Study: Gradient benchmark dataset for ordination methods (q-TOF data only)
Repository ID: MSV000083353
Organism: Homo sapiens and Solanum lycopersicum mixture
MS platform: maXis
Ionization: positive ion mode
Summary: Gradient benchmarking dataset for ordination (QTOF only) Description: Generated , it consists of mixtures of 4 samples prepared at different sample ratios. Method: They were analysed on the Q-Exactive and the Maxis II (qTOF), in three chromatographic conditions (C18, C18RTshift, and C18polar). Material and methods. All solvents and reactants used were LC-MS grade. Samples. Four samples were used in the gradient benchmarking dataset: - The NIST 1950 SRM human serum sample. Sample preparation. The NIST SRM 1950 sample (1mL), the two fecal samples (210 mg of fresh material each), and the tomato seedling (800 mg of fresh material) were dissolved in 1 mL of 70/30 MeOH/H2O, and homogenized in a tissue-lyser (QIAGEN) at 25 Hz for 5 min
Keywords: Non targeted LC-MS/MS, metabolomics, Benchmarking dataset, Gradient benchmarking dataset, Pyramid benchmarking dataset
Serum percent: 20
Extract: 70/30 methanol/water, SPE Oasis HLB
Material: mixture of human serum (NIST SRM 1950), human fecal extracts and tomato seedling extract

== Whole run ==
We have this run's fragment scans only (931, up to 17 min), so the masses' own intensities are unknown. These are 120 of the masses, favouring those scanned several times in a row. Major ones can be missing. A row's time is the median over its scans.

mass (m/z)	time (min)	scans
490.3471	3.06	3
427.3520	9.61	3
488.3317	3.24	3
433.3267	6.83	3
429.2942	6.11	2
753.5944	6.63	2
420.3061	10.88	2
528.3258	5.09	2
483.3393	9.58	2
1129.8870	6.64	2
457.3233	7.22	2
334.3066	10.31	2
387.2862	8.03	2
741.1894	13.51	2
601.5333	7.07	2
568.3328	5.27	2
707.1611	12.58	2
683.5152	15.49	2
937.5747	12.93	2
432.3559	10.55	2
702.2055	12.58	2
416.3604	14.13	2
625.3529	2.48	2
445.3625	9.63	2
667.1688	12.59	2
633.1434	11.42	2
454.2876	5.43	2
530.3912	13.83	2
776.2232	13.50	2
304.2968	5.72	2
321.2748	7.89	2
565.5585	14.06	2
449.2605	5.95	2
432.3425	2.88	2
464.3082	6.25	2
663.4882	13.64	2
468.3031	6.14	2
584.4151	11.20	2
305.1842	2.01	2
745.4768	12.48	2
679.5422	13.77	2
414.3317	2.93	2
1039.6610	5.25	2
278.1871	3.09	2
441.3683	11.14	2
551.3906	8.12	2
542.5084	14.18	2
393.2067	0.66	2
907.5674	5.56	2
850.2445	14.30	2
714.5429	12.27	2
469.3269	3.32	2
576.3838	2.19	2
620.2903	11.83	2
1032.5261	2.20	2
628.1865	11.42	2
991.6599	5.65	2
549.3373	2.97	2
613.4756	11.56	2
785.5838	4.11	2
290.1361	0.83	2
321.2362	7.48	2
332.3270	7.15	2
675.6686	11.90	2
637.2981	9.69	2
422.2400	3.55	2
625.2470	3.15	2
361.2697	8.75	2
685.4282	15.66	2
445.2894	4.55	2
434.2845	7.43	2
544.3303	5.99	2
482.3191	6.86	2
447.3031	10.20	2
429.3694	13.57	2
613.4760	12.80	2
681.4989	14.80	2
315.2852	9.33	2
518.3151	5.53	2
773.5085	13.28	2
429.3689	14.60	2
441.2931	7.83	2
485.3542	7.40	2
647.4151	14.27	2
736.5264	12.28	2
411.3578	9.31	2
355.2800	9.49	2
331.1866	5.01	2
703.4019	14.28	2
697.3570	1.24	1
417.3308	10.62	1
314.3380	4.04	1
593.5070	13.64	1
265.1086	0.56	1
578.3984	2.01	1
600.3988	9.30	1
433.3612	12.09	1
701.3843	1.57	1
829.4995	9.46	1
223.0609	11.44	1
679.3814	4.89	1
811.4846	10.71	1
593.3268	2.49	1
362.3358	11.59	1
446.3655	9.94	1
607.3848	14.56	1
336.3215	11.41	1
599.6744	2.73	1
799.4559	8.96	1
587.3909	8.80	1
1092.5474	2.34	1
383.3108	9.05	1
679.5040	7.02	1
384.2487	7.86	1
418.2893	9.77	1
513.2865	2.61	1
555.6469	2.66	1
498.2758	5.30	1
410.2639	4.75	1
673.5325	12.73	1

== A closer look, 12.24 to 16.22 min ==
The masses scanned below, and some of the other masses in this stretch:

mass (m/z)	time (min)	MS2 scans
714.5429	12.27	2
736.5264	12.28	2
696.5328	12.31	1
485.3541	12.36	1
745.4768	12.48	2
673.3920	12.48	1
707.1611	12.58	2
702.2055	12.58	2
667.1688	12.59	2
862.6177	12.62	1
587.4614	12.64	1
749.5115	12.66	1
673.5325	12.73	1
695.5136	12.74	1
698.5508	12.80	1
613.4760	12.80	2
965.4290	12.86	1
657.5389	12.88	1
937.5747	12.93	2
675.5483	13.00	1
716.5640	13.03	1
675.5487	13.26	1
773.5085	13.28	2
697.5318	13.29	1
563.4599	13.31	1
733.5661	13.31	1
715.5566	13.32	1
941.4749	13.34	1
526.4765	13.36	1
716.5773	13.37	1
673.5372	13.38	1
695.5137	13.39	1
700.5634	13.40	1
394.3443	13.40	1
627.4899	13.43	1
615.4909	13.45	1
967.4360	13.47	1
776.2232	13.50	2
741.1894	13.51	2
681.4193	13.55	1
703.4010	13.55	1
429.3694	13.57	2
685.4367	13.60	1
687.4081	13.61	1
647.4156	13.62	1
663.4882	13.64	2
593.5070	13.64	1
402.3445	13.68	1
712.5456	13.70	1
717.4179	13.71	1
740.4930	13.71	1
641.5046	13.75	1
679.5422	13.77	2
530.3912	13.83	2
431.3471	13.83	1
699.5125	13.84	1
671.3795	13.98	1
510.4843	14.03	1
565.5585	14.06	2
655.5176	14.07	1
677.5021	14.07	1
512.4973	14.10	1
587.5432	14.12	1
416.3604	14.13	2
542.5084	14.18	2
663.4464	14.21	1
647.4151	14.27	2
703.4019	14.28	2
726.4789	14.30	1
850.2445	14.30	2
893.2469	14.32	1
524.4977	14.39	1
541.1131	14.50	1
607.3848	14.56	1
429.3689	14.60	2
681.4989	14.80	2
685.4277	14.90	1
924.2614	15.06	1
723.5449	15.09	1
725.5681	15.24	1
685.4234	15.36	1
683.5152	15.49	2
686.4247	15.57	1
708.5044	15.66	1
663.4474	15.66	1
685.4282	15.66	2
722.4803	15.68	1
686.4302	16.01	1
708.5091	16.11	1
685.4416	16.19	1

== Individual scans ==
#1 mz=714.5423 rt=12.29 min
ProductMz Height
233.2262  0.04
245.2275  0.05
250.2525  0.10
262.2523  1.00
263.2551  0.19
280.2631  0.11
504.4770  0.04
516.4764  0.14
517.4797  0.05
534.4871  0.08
C40H76NO9+; most likely C40H75NO9 as [M+H]+. No structure assigned. (p = 0.99).
Annotated peaks: 233.2262 C17H29+; 245.2275 C18H29+; 250.2525 C17H32N+; 262.2523 C18H32N+; 280.2631 C18H34NO+; 504.4770 C33H62NO2+; 516.4764 C34H62NO2+; 534.4871 C34H64NO3+

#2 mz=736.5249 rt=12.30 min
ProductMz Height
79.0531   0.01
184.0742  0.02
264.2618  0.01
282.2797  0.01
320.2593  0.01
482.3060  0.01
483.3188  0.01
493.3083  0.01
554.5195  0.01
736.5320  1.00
Appears at about the same time as scan 1, and together they fit one molecule, C40H75NO9, as [M+H]+ there and [M+Na]+ here. Without that clue: Ion formula probably C42H75NO7P+. This scan alone may not settle the call. (p = 0.64).
Annotated peaks: 79.0531 C6H7+; 282.2797 C18H36NO+; 320.2593 C20H34NO2+; 483.3188 C27H48O5P+; 736.5320 precursor

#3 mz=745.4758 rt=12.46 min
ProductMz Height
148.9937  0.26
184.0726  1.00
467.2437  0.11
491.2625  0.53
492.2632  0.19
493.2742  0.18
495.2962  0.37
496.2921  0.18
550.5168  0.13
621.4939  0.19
A weak lead: PS 32:4, C38H66NO10P, [M+NH4]+. (p = 0.56).
Annotated peaks: 467.2437 C20H40N2O8P+; 550.5168 C35H68NO3+

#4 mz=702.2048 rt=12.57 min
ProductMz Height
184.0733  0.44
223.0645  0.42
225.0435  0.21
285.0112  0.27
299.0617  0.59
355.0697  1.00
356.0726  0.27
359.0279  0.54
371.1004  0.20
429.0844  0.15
Likely siloxane background ion. (p = 0.95)

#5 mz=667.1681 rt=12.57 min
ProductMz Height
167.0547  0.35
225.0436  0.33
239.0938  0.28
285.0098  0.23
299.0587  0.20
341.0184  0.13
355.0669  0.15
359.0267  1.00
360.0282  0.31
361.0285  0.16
Likely siloxane background ion. (p = 0.95)

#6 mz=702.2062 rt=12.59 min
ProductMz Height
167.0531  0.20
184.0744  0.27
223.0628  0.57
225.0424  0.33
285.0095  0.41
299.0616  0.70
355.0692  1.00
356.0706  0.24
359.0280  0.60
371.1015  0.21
Likely siloxane background ion. (p = 0.95)

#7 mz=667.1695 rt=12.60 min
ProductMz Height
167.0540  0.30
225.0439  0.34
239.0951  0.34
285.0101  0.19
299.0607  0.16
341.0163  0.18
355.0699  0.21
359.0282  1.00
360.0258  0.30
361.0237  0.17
Likely siloxane background ion. (p = 0.95)

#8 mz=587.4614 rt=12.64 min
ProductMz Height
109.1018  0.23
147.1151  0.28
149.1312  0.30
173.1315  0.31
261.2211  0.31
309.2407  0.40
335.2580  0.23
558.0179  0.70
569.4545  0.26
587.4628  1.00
Ion formula probably C37H63O5+. This scan alone may not settle the call. (p = 0.86).
Annotated peaks: 109.1018 C8H13+; 147.1151 C11H15+; 149.1312 C11H17+; 173.1315 C13H17+; 261.2211 C18H29O+; 309.2407 C19H33O3+; 335.2580 C21H35O3+; 569.4545 C37H61O4+ (loss of H2O); 587.4628 precursor

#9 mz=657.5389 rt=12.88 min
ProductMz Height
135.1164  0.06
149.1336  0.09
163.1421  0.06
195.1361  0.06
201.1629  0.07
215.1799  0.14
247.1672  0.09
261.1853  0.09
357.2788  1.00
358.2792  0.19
C42H73O5+; most likely C42H72O5 as [M+H]+. No structure assigned. (p = 0.80).
Annotated peaks: 135.1164 C10H15+; 195.1361 C12H19O2+; 201.1629 C15H21+; 215.1799 C16H23+; 247.1672 C16H23O2+; 261.1853 C17H25O2+; 357.2788 C24H37O2+

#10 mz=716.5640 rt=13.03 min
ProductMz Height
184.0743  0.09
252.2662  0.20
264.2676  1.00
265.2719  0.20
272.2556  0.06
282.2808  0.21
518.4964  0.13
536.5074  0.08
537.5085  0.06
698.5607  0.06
A weak lead: HexCer 34:1;O3, C40H77NO9, [M+H]+. This scan alone may not settle the call. (p = 0.64).
Annotated peaks: 252.2662 C17H34N+; 264.2676 C18H34N+; 272.2556 C16H34NO2+; 282.2808 C18H36NO+; 698.5607 C40H76NO8+ (loss of H2O)

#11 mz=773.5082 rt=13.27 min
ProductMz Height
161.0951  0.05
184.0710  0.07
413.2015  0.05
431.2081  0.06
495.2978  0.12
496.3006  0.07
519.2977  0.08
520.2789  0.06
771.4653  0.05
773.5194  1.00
A weak lead: PS 34:4, C40H70NO10P, [M+NH4]+. (p = 0.56).
Annotated peaks: 161.0951 C11H13O+; 184.0710 C5H15NO4P+; 431.2081 C16H36N2O9P+; 496.3006 C23H47NO8P+; 519.2977 C21H48N2O10P+

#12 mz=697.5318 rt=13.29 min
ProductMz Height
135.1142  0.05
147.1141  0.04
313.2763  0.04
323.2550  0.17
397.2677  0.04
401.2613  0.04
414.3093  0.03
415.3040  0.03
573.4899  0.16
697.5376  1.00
C42H74NaO6+; most likely C42H74O6 as [M+Na]+. No structure assigned. This ion alone may not settle the call. (p = 0.80).
Annotated peaks: 397.2677 C24H38NaO3+; 401.2613 C23H38NaO4+; 573.4899 C37H65O4+; 697.5376 precursor

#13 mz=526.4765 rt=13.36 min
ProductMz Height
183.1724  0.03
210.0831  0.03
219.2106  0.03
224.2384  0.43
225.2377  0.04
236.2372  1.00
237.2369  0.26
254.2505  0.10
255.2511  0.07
Ion formula probably C32H64NO4+. (p = 0.82).
Annotated peaks: 224.2384 C15H30N+; 236.2372 C16H30N+

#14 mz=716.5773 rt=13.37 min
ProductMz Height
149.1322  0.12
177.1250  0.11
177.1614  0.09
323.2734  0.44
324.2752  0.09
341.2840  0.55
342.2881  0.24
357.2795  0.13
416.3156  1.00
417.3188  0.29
C44H78NO6+; most likely C44H77NO6 as [M+H]+. No structure assigned. (p = 0.78).
Structure candidates for C44H77NO6 [M+H]+, most likely first: CCCCCCC(O)CCCCCCCCCCC(=O)OC1CCC2(C)C(CCC3C2CCC2(C)C(C(C)CCC(=O)NCC(=O)O)CCC32)C1 (in silico) 17%; not listed 83%
Annotated peaks: 149.1322 C11H17+; 177.1250 C12H17O+; 177.1614 C13H21+; 323.2734 C24H35+; 341.2840 C24H37O+; 357.2795 C24H37O2+; 416.3156 C26H42NO3+

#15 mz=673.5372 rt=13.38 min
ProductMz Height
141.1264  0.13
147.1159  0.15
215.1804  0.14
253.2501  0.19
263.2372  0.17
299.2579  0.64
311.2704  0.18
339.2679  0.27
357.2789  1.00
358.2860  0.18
Tentatively CCCCCCCCC=CCCCCCCCC(=O)OC1CCC2(C)C(C1)CC(O)C1C2CC(O)C2(C)C(C(C)CCC(=O)O)CCC12 or a related isomer (C42H72O6, [M+H]+). This scan alone may not settle the call. (p = 0.52).
Annotated peaks: 141.1264 C9H17O+; 147.1159 C11H15+; 215.1804 C16H23+; 253.2501 C17H33O+; 263.2372 C18H31O+; 299.2579 C18H35O3+; 311.2704 C23H35+; 339.2679 C24H35O+; 357.2789 C24H37O2+

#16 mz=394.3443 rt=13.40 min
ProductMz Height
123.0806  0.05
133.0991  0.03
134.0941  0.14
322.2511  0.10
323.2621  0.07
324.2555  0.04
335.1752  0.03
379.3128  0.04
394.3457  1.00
Likely DODPA, CC(C)(C)CC(C)(C)c1ccc(Nc2ccc(C(C)(C)CC(C)(C)C)cc2)cc1 or a close isomer (C28H43N, [M+H]+). (p = 0.79).
Structure candidates for C28H43N [M+H]+, most likely first: DODPA, CC(C)(C)CC(C)(C)c1ccc(Nc2ccc(C(C)(C)CC(C)(C)C)cc2)cc1 46%; CCCCCC(C)(C)c1ccc(Nc2ccc(C(C)(C)CCCCC)cc2)cc1 13%; CCC(C)(C)C(C)(C)c1ccc(Nc2ccc(C(C)(C)C(C)(C)CC)cc2)cc1 4%; CCCC(C)C(C)(C)c1ccc(Nc2ccc(C(C)(C)C(C)CCC)cc2)cc1 3%; not listed 34%
Annotated peaks: 133.0991 C10H13+; 134.0941 C9H12N+; 322.2511 C23H32N+ (loss of C5H12); 394.3457 precursor

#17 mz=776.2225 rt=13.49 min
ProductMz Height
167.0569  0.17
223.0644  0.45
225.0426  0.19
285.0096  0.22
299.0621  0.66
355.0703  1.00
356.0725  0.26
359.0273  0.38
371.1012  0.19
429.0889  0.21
Likely siloxane background ion. (p = 0.95)

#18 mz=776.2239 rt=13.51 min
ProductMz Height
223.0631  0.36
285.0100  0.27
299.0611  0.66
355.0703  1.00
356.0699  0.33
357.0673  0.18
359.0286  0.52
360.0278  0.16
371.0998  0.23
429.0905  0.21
Likely siloxane background ion. (p = 0.95)

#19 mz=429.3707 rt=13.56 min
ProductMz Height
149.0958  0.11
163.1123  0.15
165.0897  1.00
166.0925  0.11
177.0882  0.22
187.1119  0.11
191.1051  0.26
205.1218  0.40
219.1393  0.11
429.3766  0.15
Ion formula probably C29H49O2+. This scan alone may not settle the call. (p = 0.88).
Annotated peaks: 149.0958 C10H13O+; 163.1123 C11H15O+; 165.0897 C10H13O2+; 177.0882 C11H13O2+; 187.1119 C13H15O+; 191.1051 C12H15O2+; 205.1218 C13H17O2+

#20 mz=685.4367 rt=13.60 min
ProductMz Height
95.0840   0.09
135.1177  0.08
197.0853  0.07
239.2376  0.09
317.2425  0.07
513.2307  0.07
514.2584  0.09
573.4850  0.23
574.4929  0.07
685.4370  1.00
Ion formula probably C42H63NaO4P+. This ion alone may not settle the call.

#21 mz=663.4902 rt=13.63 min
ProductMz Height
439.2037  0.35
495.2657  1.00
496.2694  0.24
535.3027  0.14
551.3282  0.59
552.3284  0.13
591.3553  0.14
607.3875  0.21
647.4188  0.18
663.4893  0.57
Ion formula probably C36H68N2NaO7+. This scan alone may not settle the call. Some main peaks are unassigned, so the spectrum may be mixed.

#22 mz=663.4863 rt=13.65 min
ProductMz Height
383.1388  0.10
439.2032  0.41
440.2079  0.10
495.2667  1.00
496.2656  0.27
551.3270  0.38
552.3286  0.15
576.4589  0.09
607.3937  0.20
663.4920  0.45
Ion formula probably C36H68N2NaO7+. This scan alone may not settle the call. Some main peaks are unassigned, so the spectrum may be mixed.

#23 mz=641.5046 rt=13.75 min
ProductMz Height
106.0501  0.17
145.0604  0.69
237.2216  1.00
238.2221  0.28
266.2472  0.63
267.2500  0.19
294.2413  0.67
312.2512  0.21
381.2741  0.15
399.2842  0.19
C36H69N2O7+; most likely C36H68N2O7 as [M+H]+. No structure assigned. (p = 0.99). Class: Carboxylic acids and derivatives.
Structure candidates for C36H68N2O7 [M+H]+, most likely first: CC(C)CCCCCCCCCCCC(=O)OC(CCCCCCCCCCC(C)C)CC(=O)NCC(=O)NC(CO)C(=O)O 9%; Topostin D (D640), CCCCCCCCCCCCCC(CC(=O)NCC(=O)NC(CO)C(=O)O)OC(=O)CCCCCCCCCCCC(C)C 9%; NAGlySer 15:0/16:0, CCCCCCCCCCCCCCC(=O)OC(CCCCCCCC)CCCCCCC(=O)NCC(=O)NC(CO)C(=O)O 5%; not listed 77%
Annotated peaks: 106.0501 C3H8NO3+; 145.0604 C5H9N2O3+; 237.2216 C16H29O+; 266.2472 C17H32NO+; 294.2413 C18H32NO2+; 312.2512 C18H34NO3+; 381.2741 C21H37N2O4+; 399.2842 C21H39N2O5+

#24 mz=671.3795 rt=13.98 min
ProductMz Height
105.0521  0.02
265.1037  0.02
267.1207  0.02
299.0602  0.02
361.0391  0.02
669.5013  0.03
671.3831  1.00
Ion formula probably C38H56ClN2O6+. This scan alone may not settle the call.

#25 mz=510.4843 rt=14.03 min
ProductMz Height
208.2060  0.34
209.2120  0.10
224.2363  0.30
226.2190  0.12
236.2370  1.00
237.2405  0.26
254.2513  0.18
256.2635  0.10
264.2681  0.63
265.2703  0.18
A weak lead: Cer 32:1;O2, C32H63NO3, [M+H]+. (p = 0.54).
Annotated peaks: 208.2060 C14H26N+; 224.2363 C15H30N+; 236.2370 C16H30N+; 256.2635 C16H34NO+; 264.2681 C18H34N+

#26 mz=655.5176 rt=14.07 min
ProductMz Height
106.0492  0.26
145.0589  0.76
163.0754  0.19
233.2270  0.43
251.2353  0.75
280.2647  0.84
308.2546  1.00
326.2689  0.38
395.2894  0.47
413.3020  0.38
Tentatively CC(C)CCCCCCCCCCCC(=O)OC(CCCCCCCCCCCC(C)C)CC(=O)NCC(=O)NC(CO)C(=O)O or a related isomer (C37H70N2O7, [M+H]+). (p = 0.52).
Structure candidates for C37H70N2O7 [M+H]+, most likely first: CC(C)CCCCCCCCCCCC(=O)OC(CCCCCCCCCCCC(C)C)CC(=O)NCC(=O)NC(CO)C(=O)O 49%; NAGlySer 15:0/17:0, CCCCCCCCCCCCCCC(=O)OC(CCCCCCCC)CCCCCCCC(=O)NCC(=O)NC(CO)C(=O)O 5%; not listed 46%
Annotated peaks: 106.0492 C3H8NO3+; 145.0589 C5H9N2O3+; 163.0754 C10H11O2+; 233.2270 C17H29+; 251.2353 C17H31O+; 280.2647 C18H34NO+; 308.2546 C19H34NO2+; 326.2689 C19H36NO3+; 395.2894 C22H39N2O4+; 413.3020 C22H41N2O5+

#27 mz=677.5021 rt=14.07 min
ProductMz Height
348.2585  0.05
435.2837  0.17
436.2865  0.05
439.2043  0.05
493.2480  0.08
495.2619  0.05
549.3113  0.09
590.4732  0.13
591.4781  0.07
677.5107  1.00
Comes out with scan 26, and together they fit one molecule, C37H70N2O7, as [M+H]+ there and [M+Na]+ here. That would make the ion C37H70N2NaO7+.

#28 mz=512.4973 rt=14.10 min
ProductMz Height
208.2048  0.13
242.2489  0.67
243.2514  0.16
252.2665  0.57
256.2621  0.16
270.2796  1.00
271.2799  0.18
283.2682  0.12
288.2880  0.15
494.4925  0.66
A weak lead: Cer 32:1;O2, C32H63NO3, [M+H]+. The selected precursor is its M+2 isotope peak. (p = 0.54)

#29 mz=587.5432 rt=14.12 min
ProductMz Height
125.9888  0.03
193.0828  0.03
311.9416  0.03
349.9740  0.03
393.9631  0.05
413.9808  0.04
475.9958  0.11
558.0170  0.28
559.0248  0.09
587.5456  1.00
Ion formula probably C36H72N2NaO2+. This ion alone may not settle the call.

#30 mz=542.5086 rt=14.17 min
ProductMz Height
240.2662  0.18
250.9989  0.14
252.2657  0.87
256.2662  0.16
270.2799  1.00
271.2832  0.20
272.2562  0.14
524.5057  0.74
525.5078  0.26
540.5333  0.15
C33H68NO4+; most likely C33H67NO4 as [M+H]+. No structure assigned. (p = 0.90).
Annotated peaks: 240.2662 C16H34N+; 252.2657 C17H34N+; 270.2799 C17H36NO+; 272.2562 C16H34NO2+; 524.5057 C33H66NO3+ (loss of H2O)

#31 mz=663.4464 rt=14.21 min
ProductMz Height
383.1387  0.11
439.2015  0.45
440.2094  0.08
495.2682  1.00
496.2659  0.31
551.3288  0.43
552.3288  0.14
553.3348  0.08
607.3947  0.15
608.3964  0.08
Likely Tris(2,4-di-tert-butylphenyl)phosphate, CC(C)(C)c1ccc(OP(=O)(Oc2ccc(C(C)(C)C)cc2C(C)(C)C)Oc2ccc(C(C)(C)C)cc2C(C)(C)C)c(C(C)(C)C)c1 (C42H63O4P, [M+H]+). (p = 0.84). Class: Organic phosphoric acids and derivatives.
Structure candidates for C42H63O4P [M+H]+, most likely first: Tris(2,4-di-tert-butylphenyl)phosphate, CC(C)(C)c1ccc(OP(=O)(Oc2ccc(C(C)(C)C)cc2C(C)(C)C)Oc2ccc(C(C)(C)C)cc2C(C)(C)C)c(C(C)(C)C)c1 84%; not listed 16%
Annotated peaks: 383.1387 C22H24O4P+; 439.2015 C26H32O4P+; 495.2682 C30H40O4P+; 551.3288 C34H48O4P+; 607.3947 C38H56O4P+ (loss of C4H8)

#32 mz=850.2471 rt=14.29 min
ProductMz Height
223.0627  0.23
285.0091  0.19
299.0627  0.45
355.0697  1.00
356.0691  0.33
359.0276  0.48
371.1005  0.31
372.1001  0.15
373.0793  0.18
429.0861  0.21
Likely siloxane background ion. (p = 0.95)

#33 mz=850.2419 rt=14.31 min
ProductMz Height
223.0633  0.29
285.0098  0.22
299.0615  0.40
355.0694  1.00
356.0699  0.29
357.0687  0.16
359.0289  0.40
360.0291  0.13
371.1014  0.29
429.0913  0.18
Likely siloxane background ion. (p = 0.95)

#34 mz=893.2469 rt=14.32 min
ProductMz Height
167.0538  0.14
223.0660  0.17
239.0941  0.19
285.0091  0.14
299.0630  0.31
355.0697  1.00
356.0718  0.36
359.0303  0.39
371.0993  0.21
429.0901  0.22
Likely siloxane background ion. (p = 0.95)

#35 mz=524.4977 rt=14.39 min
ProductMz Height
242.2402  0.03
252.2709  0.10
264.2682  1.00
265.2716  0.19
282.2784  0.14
Probably Cer 33:1;O2, C33H65NO3, as [M+H]+. (p = 0.73).
Annotated peaks: 264.2682 C18H34N+; 282.2784 C18H36NO+

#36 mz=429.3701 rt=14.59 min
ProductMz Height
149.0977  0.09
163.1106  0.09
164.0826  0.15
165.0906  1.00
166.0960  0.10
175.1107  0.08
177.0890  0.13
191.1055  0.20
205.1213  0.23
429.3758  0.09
The ion is C29H49O2+. This scan alone may not settle the call. (p = 0.94).
Annotated peaks: 163.1106 C11H15O+; 165.0906 C10H13O2+; 175.1107 C12H15O+; 177.0890 C11H13O2+; 191.1055 C12H15O2+; 205.1213 C13H17O2+

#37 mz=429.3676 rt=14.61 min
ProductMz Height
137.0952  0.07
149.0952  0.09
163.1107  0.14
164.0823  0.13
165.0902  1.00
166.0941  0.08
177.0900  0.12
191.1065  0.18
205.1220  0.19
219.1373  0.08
C29H49O2+; most likely C29H48O2 as [M+H]+. No structure assigned. (p = 0.74).
Annotated peaks: 137.0952 C9H13O+; 149.0952 C10H13O+; 163.1107 C11H15O+; 165.0902 C10H13O2+; 177.0900 C11H13O2+; 191.1065 C12H15O2+; 205.1220 C13H17O2+; 219.1373 C14H19O2+

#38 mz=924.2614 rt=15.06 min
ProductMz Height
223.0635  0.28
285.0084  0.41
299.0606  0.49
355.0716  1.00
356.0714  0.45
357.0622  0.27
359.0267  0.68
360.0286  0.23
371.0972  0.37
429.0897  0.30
Likely siloxane background ion. (p = 0.95)

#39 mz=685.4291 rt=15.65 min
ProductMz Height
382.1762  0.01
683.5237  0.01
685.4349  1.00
Likely Tris(2,4-di-tert-butylphenyl)phosphate, CC(C)(C)c1ccc(OP(=O)(Oc2ccc(C(C)(C)C)cc2C(C)(C)C)Oc2ccc(C(C)(C)C)cc2C(C)(C)C)c(C(C)(C)C)c1 (C42H63O4P, [M+Na]+). (p = 0.77) Class: Organic phosphoric acids and derivatives. This ion alone may not settle the call.

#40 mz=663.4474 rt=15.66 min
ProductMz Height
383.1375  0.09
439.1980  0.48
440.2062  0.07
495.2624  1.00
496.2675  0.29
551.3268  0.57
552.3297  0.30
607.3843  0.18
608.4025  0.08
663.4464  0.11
Elutes with scan 39, and the two masses fit one molecule, C42H63O4P, as [M+Na]+ there and [M+H]+ here. Likely Tris(2,4-di-tert-butylphenyl)phosphate, CC(C)(C)c1ccc(OP(=O)(Oc2ccc(C(C)(C)C)cc2C(C)(C)C)Oc2ccc(C(C)(C)C)cc2C(C)(C)C)c(C(C)(C)C)c1 (C42H63O4P, [M+H]+). (p = 0.84).
Structure candidates for C42H63O4P [M+H]+, most likely first: Tris(2,4-di-tert-butylphenyl)phosphate, CC(C)(C)c1ccc(OP(=O)(Oc2ccc(C(C)(C)C)cc2C(C)(C)C)Oc2ccc(C(C)(C)C)cc2C(C)(C)C)c(C(C)(C)C)c1 84%; not listed 16%
Annotated peaks: 383.1375 C22H24O4P+; 439.1980 C26H32O4P+; 495.2624 C30H40O4P+; 551.3268 C34H48O4P+; 607.3843 C38H56O4P+ (loss of C4H8); 663.4464 precursor

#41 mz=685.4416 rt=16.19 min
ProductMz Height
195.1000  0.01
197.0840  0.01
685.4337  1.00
Ion formula probably C42H63NaO4P+. This ion alone may not settle the call.

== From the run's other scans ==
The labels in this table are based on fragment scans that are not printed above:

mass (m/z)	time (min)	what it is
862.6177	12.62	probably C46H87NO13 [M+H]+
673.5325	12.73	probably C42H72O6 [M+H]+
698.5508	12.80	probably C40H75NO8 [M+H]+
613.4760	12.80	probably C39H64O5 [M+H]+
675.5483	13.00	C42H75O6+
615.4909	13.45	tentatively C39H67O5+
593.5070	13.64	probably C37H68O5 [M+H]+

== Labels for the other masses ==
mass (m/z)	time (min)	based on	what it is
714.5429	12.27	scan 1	probably C40H75NO9 [M+H]+
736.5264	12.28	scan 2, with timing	tentatively C42H75NO7P+, though it may just be [M+Na]+ of the molecule that gives 714.5429 (C40H75NO9)
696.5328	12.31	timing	probably [M+H-H2O]+ of the molecule that gives 714.5429 (C40H75NO9)
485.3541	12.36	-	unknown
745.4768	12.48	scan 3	tentatively PS 32:4, C38H66NO10P [M+NH4]+
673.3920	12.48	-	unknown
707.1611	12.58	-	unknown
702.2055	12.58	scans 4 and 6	probably a siloxane background ion
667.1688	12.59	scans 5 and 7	probably a siloxane background ion
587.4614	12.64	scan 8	tentatively C37H63O5+
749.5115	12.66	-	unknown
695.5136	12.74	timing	probably [M+Na]+ of the molecule that gives 673.5325 (C42H72O6)
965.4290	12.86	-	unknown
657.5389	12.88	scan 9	probably C42H72O5 [M+H]+
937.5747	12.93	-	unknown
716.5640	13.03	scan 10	tentatively HexCer 34:1;O3, C40H77NO9 [M+H]+
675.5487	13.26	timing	probably [M+H]+ of the molecule that gives 697.5318 (C42H74O6)
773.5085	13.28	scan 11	tentatively PS 34:4, C40H70NO10P [M+NH4]+
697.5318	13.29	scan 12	probably C42H74O6 [M+Na]+
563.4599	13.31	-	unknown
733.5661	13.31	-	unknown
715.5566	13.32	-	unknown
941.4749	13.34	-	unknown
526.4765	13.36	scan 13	tentatively C32H64NO4+
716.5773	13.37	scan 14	probably C44H77NO6 [M+H]+
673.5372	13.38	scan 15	tentatively CCCCCCCCC=CCCCCCCCC(=O)OC1CCC2(C)C(C1)CC(O)C1C2CC(O)C2(C)C(C(C)CCC(=O)O)CCC12 or an isomer, C42H72O6 [M+H]+
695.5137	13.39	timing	probably [M+Na]+ of the molecule that gives 673.5372 (C42H72O6)
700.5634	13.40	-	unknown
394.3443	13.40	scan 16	likely DODPA or an isomer, C28H43N [M+H]+, usually a lab contaminant
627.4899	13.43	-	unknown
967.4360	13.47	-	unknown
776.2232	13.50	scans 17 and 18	probably a siloxane background ion
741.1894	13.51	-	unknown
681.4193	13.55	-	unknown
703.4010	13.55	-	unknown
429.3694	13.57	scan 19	tentatively C29H49O2+
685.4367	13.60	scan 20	tentatively C42H63NaO4P+
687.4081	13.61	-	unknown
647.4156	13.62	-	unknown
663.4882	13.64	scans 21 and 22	tentatively C36H68N2NaO7+ (the spectrum may be mixed)
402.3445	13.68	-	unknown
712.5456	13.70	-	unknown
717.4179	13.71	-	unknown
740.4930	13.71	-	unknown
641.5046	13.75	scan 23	probably C36H68N2O7 [M+H]+
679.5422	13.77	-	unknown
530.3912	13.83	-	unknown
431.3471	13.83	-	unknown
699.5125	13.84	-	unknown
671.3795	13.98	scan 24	tentatively C38H56ClN2O6+
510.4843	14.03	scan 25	tentatively Cer 32:1;O2, C32H63NO3 [M+H]+
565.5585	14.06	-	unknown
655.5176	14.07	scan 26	tentatively CC(C)CCCCCCCCCCCC(=O)OC(CCCCCCCCCCCC(C)C)CC(=O)NCC(=O)NC(CO)C(=O)O or an isomer, C37H70N2O7 [M+H]+
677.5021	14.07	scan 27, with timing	probably [M+Na]+ of the molecule that gives 655.5176 (C37H70N2O7)
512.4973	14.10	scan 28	perhaps an isotope peak of C32H64NO3+
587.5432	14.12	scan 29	tentatively C36H72N2NaO2+
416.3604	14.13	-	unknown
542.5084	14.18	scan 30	probably C33H67NO4 [M+H]+
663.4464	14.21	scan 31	likely Tris(2,4-di-tert-butylphenyl)phosphate, C42H63O4P [M+H]+, usually a lab contaminant
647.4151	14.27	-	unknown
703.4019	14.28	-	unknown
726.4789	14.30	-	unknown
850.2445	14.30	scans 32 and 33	probably a siloxane background ion
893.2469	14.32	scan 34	probably a siloxane background ion
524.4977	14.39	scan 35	likely Cer 33:1;O2, C33H65NO3 [M+H]+
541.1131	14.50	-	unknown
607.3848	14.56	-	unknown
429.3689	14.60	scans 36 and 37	probably C29H48O2 [M+H]+
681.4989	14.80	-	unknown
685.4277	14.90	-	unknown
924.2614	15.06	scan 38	probably a siloxane background ion
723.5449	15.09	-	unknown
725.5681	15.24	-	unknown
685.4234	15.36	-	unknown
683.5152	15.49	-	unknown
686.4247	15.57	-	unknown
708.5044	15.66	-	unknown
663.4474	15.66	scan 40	likely Tris(2,4-di-tert-butylphenyl)phosphate, C42H63O4P [M+H]+, usually a lab contaminant
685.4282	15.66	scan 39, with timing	probably [M+Na]+ of the molecule that gives 663.4474 (likely Tris(2,4-di-tert-butylphenyl)phosphate), usually a lab contaminant
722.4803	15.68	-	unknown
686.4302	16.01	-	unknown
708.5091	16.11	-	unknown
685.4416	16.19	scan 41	tentatively C42H63NaO4P+

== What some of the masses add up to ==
- At 12.27 min, 2 masses probably come from one molecule, C40H75NO9: 714.5429 [M+H]+ and 696.5328 [M+H-H2O]+.
- At 12.73 min, 2 masses probably come from one molecule, C42H72O6: 673.5325 [M+H]+ and 695.5136 [M+Na]+.
- At 13.29 min, 2 masses probably come from one molecule, C42H74O6: 697.5318 [M+Na]+ and 675.5487 [M+H]+.
- At 13.38 min, 2 masses probably come from one molecule, tentatively CCCCCCCCC=CCCCCCCCC(=O)OC1CCC2(C)C(C1)CC(O)C1C2CC(O)C2(C)C(C(C)CCC(=O)O)CCC12 or an isomer (C42H72O6): 673.5372 [M+H]+ and 695.5137 [M+Na]+.
- At 14.07 min, 2 masses probably come from one molecule, tentatively CC(C)CCCCCCCCCCCC(=O)OC(CCCCCCCCCCCC(C)C)CC(=O)NCC(=O)NC(CO)C(=O)O or an isomer (C37H70N2O7): 655.5176 [M+H]+ and 677.5021 [M+Na]+.
- At 15.66 min, 2 masses probably come from one molecule, likely Tris(2,4-di-tert-butylphenyl)phosphate (C42H63O4P), usually a lab contaminant: 663.4474 [M+H]+ and 685.4282 [M+Na]+.